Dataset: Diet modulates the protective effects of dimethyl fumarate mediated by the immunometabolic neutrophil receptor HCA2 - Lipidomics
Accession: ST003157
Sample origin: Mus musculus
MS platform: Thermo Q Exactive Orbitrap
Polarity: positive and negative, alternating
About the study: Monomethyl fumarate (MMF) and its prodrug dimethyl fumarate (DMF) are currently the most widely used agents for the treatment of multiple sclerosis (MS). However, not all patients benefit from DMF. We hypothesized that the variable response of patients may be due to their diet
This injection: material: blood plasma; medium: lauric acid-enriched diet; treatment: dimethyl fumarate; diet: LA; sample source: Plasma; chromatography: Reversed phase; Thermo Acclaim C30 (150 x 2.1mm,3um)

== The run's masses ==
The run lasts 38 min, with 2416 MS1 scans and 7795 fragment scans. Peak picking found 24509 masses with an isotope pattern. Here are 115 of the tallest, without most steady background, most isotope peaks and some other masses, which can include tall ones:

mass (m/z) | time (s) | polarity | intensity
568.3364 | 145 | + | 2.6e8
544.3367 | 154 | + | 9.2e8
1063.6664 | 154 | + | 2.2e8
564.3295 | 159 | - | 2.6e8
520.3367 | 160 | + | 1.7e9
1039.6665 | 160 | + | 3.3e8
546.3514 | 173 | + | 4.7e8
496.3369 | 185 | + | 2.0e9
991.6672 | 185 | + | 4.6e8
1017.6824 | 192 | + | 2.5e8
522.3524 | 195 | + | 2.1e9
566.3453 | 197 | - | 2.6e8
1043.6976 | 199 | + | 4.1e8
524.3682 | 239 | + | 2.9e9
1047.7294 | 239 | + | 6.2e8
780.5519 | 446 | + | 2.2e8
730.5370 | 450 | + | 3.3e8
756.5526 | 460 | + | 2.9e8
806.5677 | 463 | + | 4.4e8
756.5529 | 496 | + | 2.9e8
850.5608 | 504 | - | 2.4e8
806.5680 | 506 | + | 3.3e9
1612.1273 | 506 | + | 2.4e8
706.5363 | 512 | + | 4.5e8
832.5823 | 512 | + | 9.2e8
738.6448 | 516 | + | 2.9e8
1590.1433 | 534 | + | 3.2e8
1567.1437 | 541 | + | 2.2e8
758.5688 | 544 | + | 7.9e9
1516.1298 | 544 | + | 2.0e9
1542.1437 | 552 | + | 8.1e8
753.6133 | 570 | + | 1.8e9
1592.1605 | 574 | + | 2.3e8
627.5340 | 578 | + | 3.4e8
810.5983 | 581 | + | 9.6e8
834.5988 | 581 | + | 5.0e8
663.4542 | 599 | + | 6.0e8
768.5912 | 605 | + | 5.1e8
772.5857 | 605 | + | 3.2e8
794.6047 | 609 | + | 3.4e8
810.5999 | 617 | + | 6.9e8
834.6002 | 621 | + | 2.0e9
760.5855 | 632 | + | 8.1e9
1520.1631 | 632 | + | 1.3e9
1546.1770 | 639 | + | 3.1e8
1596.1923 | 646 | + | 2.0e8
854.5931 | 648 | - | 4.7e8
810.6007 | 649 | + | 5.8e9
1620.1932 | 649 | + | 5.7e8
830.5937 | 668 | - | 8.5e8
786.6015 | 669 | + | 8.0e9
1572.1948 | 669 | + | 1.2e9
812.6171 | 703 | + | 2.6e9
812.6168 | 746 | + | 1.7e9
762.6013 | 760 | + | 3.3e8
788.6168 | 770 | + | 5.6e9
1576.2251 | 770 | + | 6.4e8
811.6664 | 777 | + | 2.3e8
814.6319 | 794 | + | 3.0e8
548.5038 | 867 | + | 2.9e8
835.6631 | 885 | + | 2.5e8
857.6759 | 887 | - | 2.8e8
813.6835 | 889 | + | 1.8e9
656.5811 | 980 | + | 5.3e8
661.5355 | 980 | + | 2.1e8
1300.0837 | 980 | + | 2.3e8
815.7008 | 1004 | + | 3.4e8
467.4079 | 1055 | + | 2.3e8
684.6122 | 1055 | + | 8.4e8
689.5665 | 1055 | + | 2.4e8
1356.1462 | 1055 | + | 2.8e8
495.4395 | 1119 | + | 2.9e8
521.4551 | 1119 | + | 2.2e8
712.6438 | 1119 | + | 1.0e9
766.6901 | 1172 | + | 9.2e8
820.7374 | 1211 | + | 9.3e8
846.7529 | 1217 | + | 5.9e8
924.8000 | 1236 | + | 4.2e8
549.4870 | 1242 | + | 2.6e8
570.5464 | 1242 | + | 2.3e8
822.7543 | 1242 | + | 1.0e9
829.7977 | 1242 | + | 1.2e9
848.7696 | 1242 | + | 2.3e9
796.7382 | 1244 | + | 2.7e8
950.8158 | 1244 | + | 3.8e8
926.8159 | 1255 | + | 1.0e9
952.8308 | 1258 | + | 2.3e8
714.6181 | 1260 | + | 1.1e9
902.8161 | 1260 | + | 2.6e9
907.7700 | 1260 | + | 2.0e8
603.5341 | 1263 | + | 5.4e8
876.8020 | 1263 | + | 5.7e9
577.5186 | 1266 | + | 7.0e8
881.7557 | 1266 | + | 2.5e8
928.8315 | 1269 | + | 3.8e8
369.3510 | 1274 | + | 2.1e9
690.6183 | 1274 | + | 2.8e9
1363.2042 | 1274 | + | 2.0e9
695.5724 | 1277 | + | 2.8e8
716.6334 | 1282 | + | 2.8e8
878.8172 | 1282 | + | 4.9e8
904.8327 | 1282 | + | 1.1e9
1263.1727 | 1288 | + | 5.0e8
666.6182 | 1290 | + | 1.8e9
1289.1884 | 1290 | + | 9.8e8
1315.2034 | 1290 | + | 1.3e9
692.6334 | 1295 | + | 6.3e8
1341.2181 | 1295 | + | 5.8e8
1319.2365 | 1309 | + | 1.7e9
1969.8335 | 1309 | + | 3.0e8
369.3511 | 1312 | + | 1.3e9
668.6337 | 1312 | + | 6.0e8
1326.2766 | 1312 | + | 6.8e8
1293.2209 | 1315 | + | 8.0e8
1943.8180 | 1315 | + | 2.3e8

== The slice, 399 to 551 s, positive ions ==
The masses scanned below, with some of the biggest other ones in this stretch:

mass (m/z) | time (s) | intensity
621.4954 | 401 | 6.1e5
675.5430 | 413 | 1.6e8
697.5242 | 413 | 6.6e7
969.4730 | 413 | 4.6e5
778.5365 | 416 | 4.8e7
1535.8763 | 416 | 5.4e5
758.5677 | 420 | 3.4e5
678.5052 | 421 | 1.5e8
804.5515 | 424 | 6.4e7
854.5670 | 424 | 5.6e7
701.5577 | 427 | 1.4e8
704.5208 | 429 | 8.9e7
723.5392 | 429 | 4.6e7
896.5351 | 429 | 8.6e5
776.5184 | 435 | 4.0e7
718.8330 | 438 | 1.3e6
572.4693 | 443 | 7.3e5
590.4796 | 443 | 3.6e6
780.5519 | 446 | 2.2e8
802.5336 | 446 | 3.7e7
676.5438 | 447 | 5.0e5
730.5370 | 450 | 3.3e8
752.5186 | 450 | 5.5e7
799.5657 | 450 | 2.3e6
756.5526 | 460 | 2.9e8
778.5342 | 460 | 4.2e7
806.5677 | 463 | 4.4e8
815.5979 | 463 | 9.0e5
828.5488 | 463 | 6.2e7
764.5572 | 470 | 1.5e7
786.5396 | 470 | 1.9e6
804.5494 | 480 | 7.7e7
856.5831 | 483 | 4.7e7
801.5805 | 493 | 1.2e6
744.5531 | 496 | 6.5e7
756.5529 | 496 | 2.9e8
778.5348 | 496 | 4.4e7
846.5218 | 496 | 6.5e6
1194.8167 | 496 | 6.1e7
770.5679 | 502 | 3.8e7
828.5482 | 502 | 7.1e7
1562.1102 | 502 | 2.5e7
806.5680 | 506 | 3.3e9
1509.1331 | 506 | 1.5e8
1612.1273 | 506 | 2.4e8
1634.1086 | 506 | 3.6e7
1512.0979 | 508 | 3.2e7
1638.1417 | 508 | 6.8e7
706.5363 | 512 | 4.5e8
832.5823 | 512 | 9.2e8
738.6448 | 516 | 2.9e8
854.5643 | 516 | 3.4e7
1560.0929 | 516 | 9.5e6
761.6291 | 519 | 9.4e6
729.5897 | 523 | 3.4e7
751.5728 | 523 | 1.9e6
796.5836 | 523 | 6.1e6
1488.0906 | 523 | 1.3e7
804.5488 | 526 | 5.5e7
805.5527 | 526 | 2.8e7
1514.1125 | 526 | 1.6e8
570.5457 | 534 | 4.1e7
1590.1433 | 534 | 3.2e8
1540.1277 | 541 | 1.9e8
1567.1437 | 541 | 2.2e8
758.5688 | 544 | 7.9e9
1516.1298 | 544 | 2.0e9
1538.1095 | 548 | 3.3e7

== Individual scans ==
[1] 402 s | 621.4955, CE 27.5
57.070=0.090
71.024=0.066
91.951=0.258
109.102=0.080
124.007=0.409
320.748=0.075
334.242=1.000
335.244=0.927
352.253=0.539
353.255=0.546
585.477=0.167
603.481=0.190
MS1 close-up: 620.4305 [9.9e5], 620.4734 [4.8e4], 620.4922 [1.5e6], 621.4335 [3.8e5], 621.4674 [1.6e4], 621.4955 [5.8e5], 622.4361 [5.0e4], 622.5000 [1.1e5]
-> Tentatively CCCCCCCCCCCCCCCCCC(O)C(CS(=O)(=O)O)NC(=O)C(O)CCCCCCCCCCCC or a related isomer (C34H69NO6S, [M+H]+). (p = 0.51) Class: Fatty Acyls. The selected precursor is its M+1 isotope peak.

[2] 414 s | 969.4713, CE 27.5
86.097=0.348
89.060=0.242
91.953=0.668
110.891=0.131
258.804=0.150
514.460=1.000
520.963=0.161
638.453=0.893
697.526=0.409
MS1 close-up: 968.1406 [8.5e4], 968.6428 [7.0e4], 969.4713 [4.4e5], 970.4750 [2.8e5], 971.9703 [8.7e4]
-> Small ions: 89.060 C4H9O2+, 86.097 C5H12N+.

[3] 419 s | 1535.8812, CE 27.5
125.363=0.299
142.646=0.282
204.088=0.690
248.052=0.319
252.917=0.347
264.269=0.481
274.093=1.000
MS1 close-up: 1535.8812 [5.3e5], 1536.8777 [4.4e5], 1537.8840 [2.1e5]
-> Ion C71H131N4O31+, likely [M+NH4]+ of C71H127N3O31; structure open. (p = 0.81).
Fragment ions:
274.093 = C11H16NO7+
264.269 = C18H34N+
204.088 = C8H14NO5+

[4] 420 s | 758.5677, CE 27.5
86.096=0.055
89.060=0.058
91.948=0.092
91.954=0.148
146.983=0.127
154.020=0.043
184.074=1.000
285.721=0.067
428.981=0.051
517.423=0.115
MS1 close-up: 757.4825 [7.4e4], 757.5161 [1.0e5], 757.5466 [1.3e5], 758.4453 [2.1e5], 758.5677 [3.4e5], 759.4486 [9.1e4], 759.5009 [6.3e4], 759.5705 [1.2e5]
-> Ion C42H81NO8P+, likely [M+H]+ of C42H80NO8P; structure open. (p = 0.85). Class: Glycerophospholipids.
Fragment ions:
517.423 = C33H57O4+
184.074 = C5H15NO4P+
86.096 = C5H12N+

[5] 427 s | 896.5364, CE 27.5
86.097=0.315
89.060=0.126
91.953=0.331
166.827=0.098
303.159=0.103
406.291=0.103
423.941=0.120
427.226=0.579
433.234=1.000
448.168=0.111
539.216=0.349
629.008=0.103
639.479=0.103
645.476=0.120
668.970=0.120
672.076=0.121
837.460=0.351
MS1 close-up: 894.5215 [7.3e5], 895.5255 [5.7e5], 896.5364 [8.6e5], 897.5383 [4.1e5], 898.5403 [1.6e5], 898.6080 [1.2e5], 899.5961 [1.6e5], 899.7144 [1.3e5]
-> Small ions: 89.060 C4H9O2+, 86.097 C5H12N+.

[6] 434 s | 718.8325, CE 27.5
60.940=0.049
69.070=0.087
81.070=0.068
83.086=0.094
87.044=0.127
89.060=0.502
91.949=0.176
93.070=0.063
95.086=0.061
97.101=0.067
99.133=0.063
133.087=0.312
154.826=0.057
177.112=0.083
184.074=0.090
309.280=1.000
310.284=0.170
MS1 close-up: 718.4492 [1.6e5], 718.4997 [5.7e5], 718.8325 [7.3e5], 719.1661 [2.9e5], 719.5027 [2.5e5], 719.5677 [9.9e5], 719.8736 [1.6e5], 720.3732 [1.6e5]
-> Small ions: 97.101 C7H13+, 95.086 C7H11+, 93.070 C7H9+, 89.060 C4H9O2+, 87.044 C4H7O2+, 83.086 C6H11+, 81.070 C6H9+, 69.070 C5H9+. The spectrum may be mixed.

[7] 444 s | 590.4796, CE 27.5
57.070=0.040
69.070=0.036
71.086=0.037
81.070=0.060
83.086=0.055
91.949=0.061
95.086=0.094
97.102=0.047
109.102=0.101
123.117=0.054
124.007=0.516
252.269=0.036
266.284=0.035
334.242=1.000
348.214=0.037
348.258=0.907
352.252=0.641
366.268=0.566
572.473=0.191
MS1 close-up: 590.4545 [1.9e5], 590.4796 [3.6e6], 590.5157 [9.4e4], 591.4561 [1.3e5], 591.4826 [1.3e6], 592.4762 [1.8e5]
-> C33H67NO5S, [M+H]+: CCCCCCCCCCCCCCCC(O)C(CS(=O)(=O)O)NC(=O)CCCCCCCCCCCCCC or an isomer (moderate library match). The spectrum does not place double bonds or branches.
Fragment ions:
572.473 = C33H66NO4S+ (loss of H2O)
366.268 = C18H40NO4S+
352.252 = C17H38NO4S+
348.258 = C18H38NO3S+
334.242 = C17H36NO3S+
252.269 = C17H34N+
124.007 = C2H6NO3S+
123.117 = C9H15+
109.102 = C8H13+
95.086 = C7H11+
81.070 = C6H9+

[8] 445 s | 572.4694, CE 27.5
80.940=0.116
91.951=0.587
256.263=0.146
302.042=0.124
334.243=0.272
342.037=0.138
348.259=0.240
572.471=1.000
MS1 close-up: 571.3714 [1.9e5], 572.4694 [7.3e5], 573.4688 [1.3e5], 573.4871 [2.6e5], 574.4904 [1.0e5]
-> Comes out with scan 7, and the two masses fit one molecule, C33H67NO5S, as [M+H]+ there and [M+H-H2O]+ here. So this ion is probably C33H66NO4S+.

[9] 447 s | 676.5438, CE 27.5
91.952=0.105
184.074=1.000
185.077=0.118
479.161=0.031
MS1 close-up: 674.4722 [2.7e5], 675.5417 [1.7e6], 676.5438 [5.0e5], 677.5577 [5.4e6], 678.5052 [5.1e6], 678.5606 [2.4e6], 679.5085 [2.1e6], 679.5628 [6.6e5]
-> Lipid SM 32:1;O2 (C37H75N2O6P, [M+H]+); chains and positions are not fixed. The selected precursor is its M+1 isotope peak. (p = 0.90)

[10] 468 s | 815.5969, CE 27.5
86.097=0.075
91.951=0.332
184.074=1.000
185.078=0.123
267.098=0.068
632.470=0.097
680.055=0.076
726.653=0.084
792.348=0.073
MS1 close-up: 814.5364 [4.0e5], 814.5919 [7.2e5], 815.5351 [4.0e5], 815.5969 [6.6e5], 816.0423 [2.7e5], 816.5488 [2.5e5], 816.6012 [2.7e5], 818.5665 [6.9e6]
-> Ion formula probably C44H84N2O9P+. Another ion of the same compound would help confirm this. (p = 0.69) The spectrum may be mixed.
Fragment ions:
267.098 = C12H15N2O5+
184.074 = C5H15NO4P+
86.097 = C5H12N+

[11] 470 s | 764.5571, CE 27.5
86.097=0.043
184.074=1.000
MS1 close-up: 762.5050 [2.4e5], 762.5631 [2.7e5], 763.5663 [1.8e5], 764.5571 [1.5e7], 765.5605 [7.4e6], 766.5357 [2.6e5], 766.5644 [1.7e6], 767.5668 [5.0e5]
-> Probably PC O-36:6, C44H78NO7P, as [M+H]+. (p = 0.88).
Fragment ions:
184.074 = C5H15NO4P+
86.097 = C5H12N+

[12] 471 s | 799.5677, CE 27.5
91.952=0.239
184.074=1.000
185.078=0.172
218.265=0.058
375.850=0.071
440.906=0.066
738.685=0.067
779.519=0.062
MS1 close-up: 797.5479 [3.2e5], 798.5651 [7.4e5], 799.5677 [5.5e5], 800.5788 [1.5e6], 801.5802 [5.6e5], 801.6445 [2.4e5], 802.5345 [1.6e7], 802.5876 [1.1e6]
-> Probably PC 36:4;O, C44H80NO9P, as [M+H]+. The selected precursor is its M+1 isotope peak. (p = 0.80)

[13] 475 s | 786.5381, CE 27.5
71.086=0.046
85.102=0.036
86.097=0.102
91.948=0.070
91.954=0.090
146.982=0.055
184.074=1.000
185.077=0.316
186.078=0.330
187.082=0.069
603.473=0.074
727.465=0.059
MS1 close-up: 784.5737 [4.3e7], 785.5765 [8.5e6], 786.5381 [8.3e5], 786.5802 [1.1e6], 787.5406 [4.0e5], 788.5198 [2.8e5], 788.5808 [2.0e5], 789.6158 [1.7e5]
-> Comes out with scan 11, and together they fit one molecule, C44H78NO7P, as [M+H]+ there and [M+Na]+ here. So this ion is probably C44H78NNaO7P+.
Fragment ions:
727.465 = C41H69NaO7P+ (loss of C3H9N)
146.982 = C2H5NaO4P+
86.097 = C5H12N+
71.086 = C5H11+

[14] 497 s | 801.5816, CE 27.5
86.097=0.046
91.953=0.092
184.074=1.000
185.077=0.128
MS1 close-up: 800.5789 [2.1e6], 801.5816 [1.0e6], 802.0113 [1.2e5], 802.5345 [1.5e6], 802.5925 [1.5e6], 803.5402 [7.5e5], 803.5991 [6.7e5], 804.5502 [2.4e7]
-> Tentatively the lipid PC 36:3;O (C44H82NO9P, [M+H]+). The selected precursor is its M+1 isotope peak. (p = 0.66)

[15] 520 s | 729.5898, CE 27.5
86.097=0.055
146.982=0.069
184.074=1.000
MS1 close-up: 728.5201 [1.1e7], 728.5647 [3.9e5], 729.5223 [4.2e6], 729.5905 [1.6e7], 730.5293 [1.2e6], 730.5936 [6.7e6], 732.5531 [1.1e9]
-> Lipid SM 36:2;O2 (C41H81N2O6P, [M+H]+); chains and positions are not fixed. (p = 0.99).
Fragment ions:
184.074 = C5H15NO4P+
86.097 = C5H12N+

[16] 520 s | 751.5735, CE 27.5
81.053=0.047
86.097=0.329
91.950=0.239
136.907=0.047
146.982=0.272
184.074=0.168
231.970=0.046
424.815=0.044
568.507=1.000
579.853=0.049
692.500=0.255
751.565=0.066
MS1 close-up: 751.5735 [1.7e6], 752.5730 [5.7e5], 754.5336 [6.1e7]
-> Appears at about the same time as scan 15, and together they fit one molecule, C41H81N2O6P, as [M+H]+ there and [M+Na]+ here. The ion is then C41H81N2NaO6P+.
Fragment ions:
692.500 = C38H72NNaO6P+ (loss of C3H9N)
146.982 = C2H5NaO4P+
86.097 = C5H12N+

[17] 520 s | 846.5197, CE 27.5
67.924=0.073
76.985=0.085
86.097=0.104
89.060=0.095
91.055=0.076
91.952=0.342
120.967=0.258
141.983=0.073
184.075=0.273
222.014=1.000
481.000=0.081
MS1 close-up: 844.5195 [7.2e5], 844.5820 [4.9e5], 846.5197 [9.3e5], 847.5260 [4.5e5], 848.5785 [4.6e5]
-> Small ions: 91.055 C7H7+, 89.060 C4H9O2+, 86.097 C5H12N+.

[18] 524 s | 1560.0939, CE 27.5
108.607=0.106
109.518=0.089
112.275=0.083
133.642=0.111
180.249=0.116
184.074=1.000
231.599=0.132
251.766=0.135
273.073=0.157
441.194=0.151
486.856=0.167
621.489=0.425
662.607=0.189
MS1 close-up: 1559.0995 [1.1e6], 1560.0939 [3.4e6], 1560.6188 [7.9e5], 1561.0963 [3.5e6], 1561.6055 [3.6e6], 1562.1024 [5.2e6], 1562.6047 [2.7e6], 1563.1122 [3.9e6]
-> Ion formula probably C88H157N2O16P2+. Another ion of the same compound would help confirm this. Some main peaks are unassigned, so the spectrum may be mixed.

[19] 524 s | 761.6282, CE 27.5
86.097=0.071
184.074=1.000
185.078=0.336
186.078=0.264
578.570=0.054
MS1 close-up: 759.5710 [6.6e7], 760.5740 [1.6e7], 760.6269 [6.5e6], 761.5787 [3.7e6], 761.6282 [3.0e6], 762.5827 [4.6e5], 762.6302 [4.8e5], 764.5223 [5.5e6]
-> Probably PC O-35:1, C43H86NO7P, as [M+H]+. The selected precursor is its M+1 isotope peak. (p = 0.86) The spectrum may be mixed.

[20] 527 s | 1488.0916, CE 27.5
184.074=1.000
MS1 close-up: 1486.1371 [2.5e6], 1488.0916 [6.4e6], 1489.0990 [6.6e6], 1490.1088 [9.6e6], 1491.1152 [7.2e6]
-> Ion formula probably C82H157N2O16P2+.
Fragment ions:
184.074 = C5H15NO4P+

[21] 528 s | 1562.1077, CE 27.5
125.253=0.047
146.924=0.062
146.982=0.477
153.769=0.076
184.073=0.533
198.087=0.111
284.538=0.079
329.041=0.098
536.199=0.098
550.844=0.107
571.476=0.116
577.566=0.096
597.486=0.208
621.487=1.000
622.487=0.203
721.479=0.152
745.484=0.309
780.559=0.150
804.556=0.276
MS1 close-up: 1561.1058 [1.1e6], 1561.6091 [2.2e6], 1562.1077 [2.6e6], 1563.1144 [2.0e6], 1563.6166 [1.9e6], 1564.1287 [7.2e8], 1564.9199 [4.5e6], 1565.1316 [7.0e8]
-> Ion formula probably C86H160N2NaO16P2+. Another ion of the same compound would help confirm this. Some main peaks are unassigned, so the spectrum may be mixed.

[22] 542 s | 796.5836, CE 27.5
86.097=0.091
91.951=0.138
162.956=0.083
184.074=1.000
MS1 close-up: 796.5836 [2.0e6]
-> Ion formula probably C45H83NO8P+. (p = 0.88). Class: Glycerophospholipids.
Fragment ions:
184.074 = C5H15NO4P+
86.097 = C5H12N+

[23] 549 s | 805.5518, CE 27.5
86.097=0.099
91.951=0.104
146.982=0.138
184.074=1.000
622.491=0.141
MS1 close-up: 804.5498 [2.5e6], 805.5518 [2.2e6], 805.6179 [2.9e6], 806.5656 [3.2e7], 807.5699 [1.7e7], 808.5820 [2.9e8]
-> Ion formula probably C44H80NNaO8P+. (p = 0.72) Class: Glycerophospholipids. The selected precursor is its M+1 isotope peak. The spectrum may be mixed.

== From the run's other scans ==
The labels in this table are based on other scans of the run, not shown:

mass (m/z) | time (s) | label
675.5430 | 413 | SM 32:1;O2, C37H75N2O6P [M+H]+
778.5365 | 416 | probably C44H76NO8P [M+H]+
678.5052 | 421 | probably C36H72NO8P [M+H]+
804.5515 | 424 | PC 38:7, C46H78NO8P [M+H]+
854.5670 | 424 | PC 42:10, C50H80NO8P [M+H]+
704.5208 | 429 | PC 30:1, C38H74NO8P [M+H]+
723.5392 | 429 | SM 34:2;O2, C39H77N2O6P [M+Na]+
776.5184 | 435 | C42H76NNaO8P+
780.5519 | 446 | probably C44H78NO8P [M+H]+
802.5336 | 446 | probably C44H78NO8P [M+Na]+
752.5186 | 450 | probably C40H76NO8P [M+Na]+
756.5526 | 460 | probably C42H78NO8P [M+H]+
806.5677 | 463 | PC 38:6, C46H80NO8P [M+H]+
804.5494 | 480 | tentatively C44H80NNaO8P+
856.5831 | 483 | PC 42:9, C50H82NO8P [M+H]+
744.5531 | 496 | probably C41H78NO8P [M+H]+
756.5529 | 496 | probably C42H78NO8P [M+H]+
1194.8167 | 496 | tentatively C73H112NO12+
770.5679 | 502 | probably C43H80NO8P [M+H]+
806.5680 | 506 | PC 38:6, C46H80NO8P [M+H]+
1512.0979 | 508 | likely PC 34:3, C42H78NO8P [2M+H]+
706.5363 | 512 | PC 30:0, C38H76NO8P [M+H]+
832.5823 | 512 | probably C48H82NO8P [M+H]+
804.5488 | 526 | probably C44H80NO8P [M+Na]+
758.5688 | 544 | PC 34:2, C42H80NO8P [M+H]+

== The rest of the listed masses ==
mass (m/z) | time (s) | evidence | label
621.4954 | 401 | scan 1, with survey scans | probably an isotope peak of 620.4921
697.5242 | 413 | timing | probably [M+Na]+ of the molecule that gives 675.5430 (SM 32:1;O2)
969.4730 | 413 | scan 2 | unknown
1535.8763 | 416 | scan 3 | probably C71H127N3O31 [M+NH4]+
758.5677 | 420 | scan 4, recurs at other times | probably C42H80NO8P [M+H]+ (perhaps background, or a peak's tail)
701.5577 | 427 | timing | probably [M+H]+ of the molecule that gives 723.5392 (SM 34:2;O2)
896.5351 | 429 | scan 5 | unknown
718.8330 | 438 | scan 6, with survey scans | probably an isotope peak of 718.4987
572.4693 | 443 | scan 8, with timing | probably [M+H-H2O]+ of the molecule that gives 590.4796 (C33H67NO5S)
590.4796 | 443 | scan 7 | tentatively CCCCCCCCCCCCCCCC(O)C(CS(=O)(=O)O)NC(=O)CCCCCCCCCCCCCC or an isomer, C33H67NO5S [M+H]+
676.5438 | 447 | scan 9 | perhaps an isotope peak of C37H76N2O6P+
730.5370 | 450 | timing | probably [M+H]+ of the molecule that gives 752.5186 (C40H76NO8P)
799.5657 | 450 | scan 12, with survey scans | probably an isotope peak of 798.5624
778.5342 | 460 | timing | probably [M+Na]+ of the molecule that gives 756.5526 (C42H78NO8P)
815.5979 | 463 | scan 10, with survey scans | probably an isotope peak of 814.5917, and not the ion that its scan alone suggests
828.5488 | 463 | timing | probably [M+Na]+ of the molecule that gives 806.5677 (PC 38:6)
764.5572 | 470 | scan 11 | likely PC O-36:6, C44H78NO7P [M+H]+
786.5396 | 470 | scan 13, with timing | probably [M+Na]+ of the molecule that gives 764.5572 (likely PC O-36:6)
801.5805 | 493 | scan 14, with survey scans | probably an isotope peak of 800.5794
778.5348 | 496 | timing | probably [M+Na]+ of the molecule that gives 756.5529 (C42H78NO8P)
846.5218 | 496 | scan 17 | unknown
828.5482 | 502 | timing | probably [M+Na]+ of the molecule that gives 806.5680 (PC 38:6)
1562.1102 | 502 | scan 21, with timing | probably [2M+Na]+ of the molecule that gives 770.5679 (C43H80NO8P)
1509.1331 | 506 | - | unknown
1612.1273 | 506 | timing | probably [2M+H]+ of the molecule that gives 806.5680 (PC 38:6)
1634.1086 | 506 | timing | probably [2M+Na]+ of the molecule that gives 806.5680 (PC 38:6)
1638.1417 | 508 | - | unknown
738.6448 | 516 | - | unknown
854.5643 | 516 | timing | probably [M+Na]+ of the molecule that gives 832.5823 (C48H82NO8P)
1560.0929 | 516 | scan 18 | tentatively C88H157N2O16P2+ (the spectrum may be mixed)
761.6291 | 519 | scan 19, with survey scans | probably an isotope peak of 760.6268
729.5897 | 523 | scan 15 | SM 36:2;O2, C41H81N2O6P [M+H]+
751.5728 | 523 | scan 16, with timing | probably [M+Na]+ of the molecule that gives 729.5897 (SM 36:2;O2)
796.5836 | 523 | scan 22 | tentatively C45H83NO8P+
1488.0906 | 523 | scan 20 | tentatively C82H157N2O16P2+
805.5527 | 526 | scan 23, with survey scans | probably an isotope peak of 804.5488
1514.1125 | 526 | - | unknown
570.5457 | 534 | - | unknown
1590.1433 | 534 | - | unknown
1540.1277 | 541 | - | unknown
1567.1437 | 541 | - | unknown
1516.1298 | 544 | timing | probably [2M+H]+ of the molecule that gives 758.5688 (PC 34:2)
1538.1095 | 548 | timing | probably [2M+Na]+ of the molecule that gives 758.5688 (PC 34:2)

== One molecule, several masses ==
- At 413 s, 2 masses probably come from one molecule, SM 32:1;O2 (C37H75N2O6P): 675.5430 [M+H]+ and 697.5242 [M+Na]+.
- At 429 s, 2 masses probably come from one molecule, SM 34:2;O2 (C39H77N2O6P): 723.5392 [M+Na]+ and 701.5577 [M+H]+.
- At 443 s, 2 masses probably come from one molecule, tentatively CCCCCCCCCCCCCCCC(O)C(CS(=O)(=O)O)NC(=O)CCCCCCCCCCCCCC or an isomer (C33H67NO5S): 590.4796 [M+H]+ and 572.4693 [M+H-H2O]+.
- At 450 s, 2 masses probably come from one molecule, C40H76NO8P: 752.5186 [M+Na]+ and 730.5370 [M+H]+.
- At 460 s, 2 masses probably come from one molecule, C42H78NO8P: 756.5526 [M+H]+ and 778.5342 [M+Na]+.
- At 463 s, 2 masses probably come from one molecule, PC 38:6 (C46H80NO8P): 806.5677 [M+H]+ and 828.5488 [M+Na]+.
- At 470 s, 2 masses probably come from one molecule, likely PC O-36:6 (C44H78NO7P): 764.5572 [M+H]+ and 786.5396 [M+Na]+.
- At 496 s, 2 masses probably come from one molecule, C42H78NO8P: 756.5529 [M+H]+ and 778.5348 [M+Na]+.
- At 502 s, 2 masses probably come from one molecule, C43H80NO8P: 770.5679 [M+H]+ and 1562.1102 [2M+Na]+.
- At 506 s, 4 masses probably come from one molecule, PC 38:6 (C46H80NO8P): 806.5680 [M+H]+, 828.5482 [M+Na]+, 1612.1273 [2M+H]+ and 1634.1086 [2M+Na]+.
- At 512 s, 2 masses probably come from one molecule, C48H82NO8P: 832.5823 [M+H]+ and 854.5643 [M+Na]+.
- At 523 s, 2 masses probably come from one molecule, SM 36:2;O2 (C41H81N2O6P): 729.5897 [M+H]+ and 751.5728 [M+Na]+.
- At 544 s, 3 masses probably come from one molecule, PC 34:2 (C42H80NO8P): 758.5688 [M+H]+, 1516.1298 [2M+H]+ and 1538.1095 [2M+Na]+.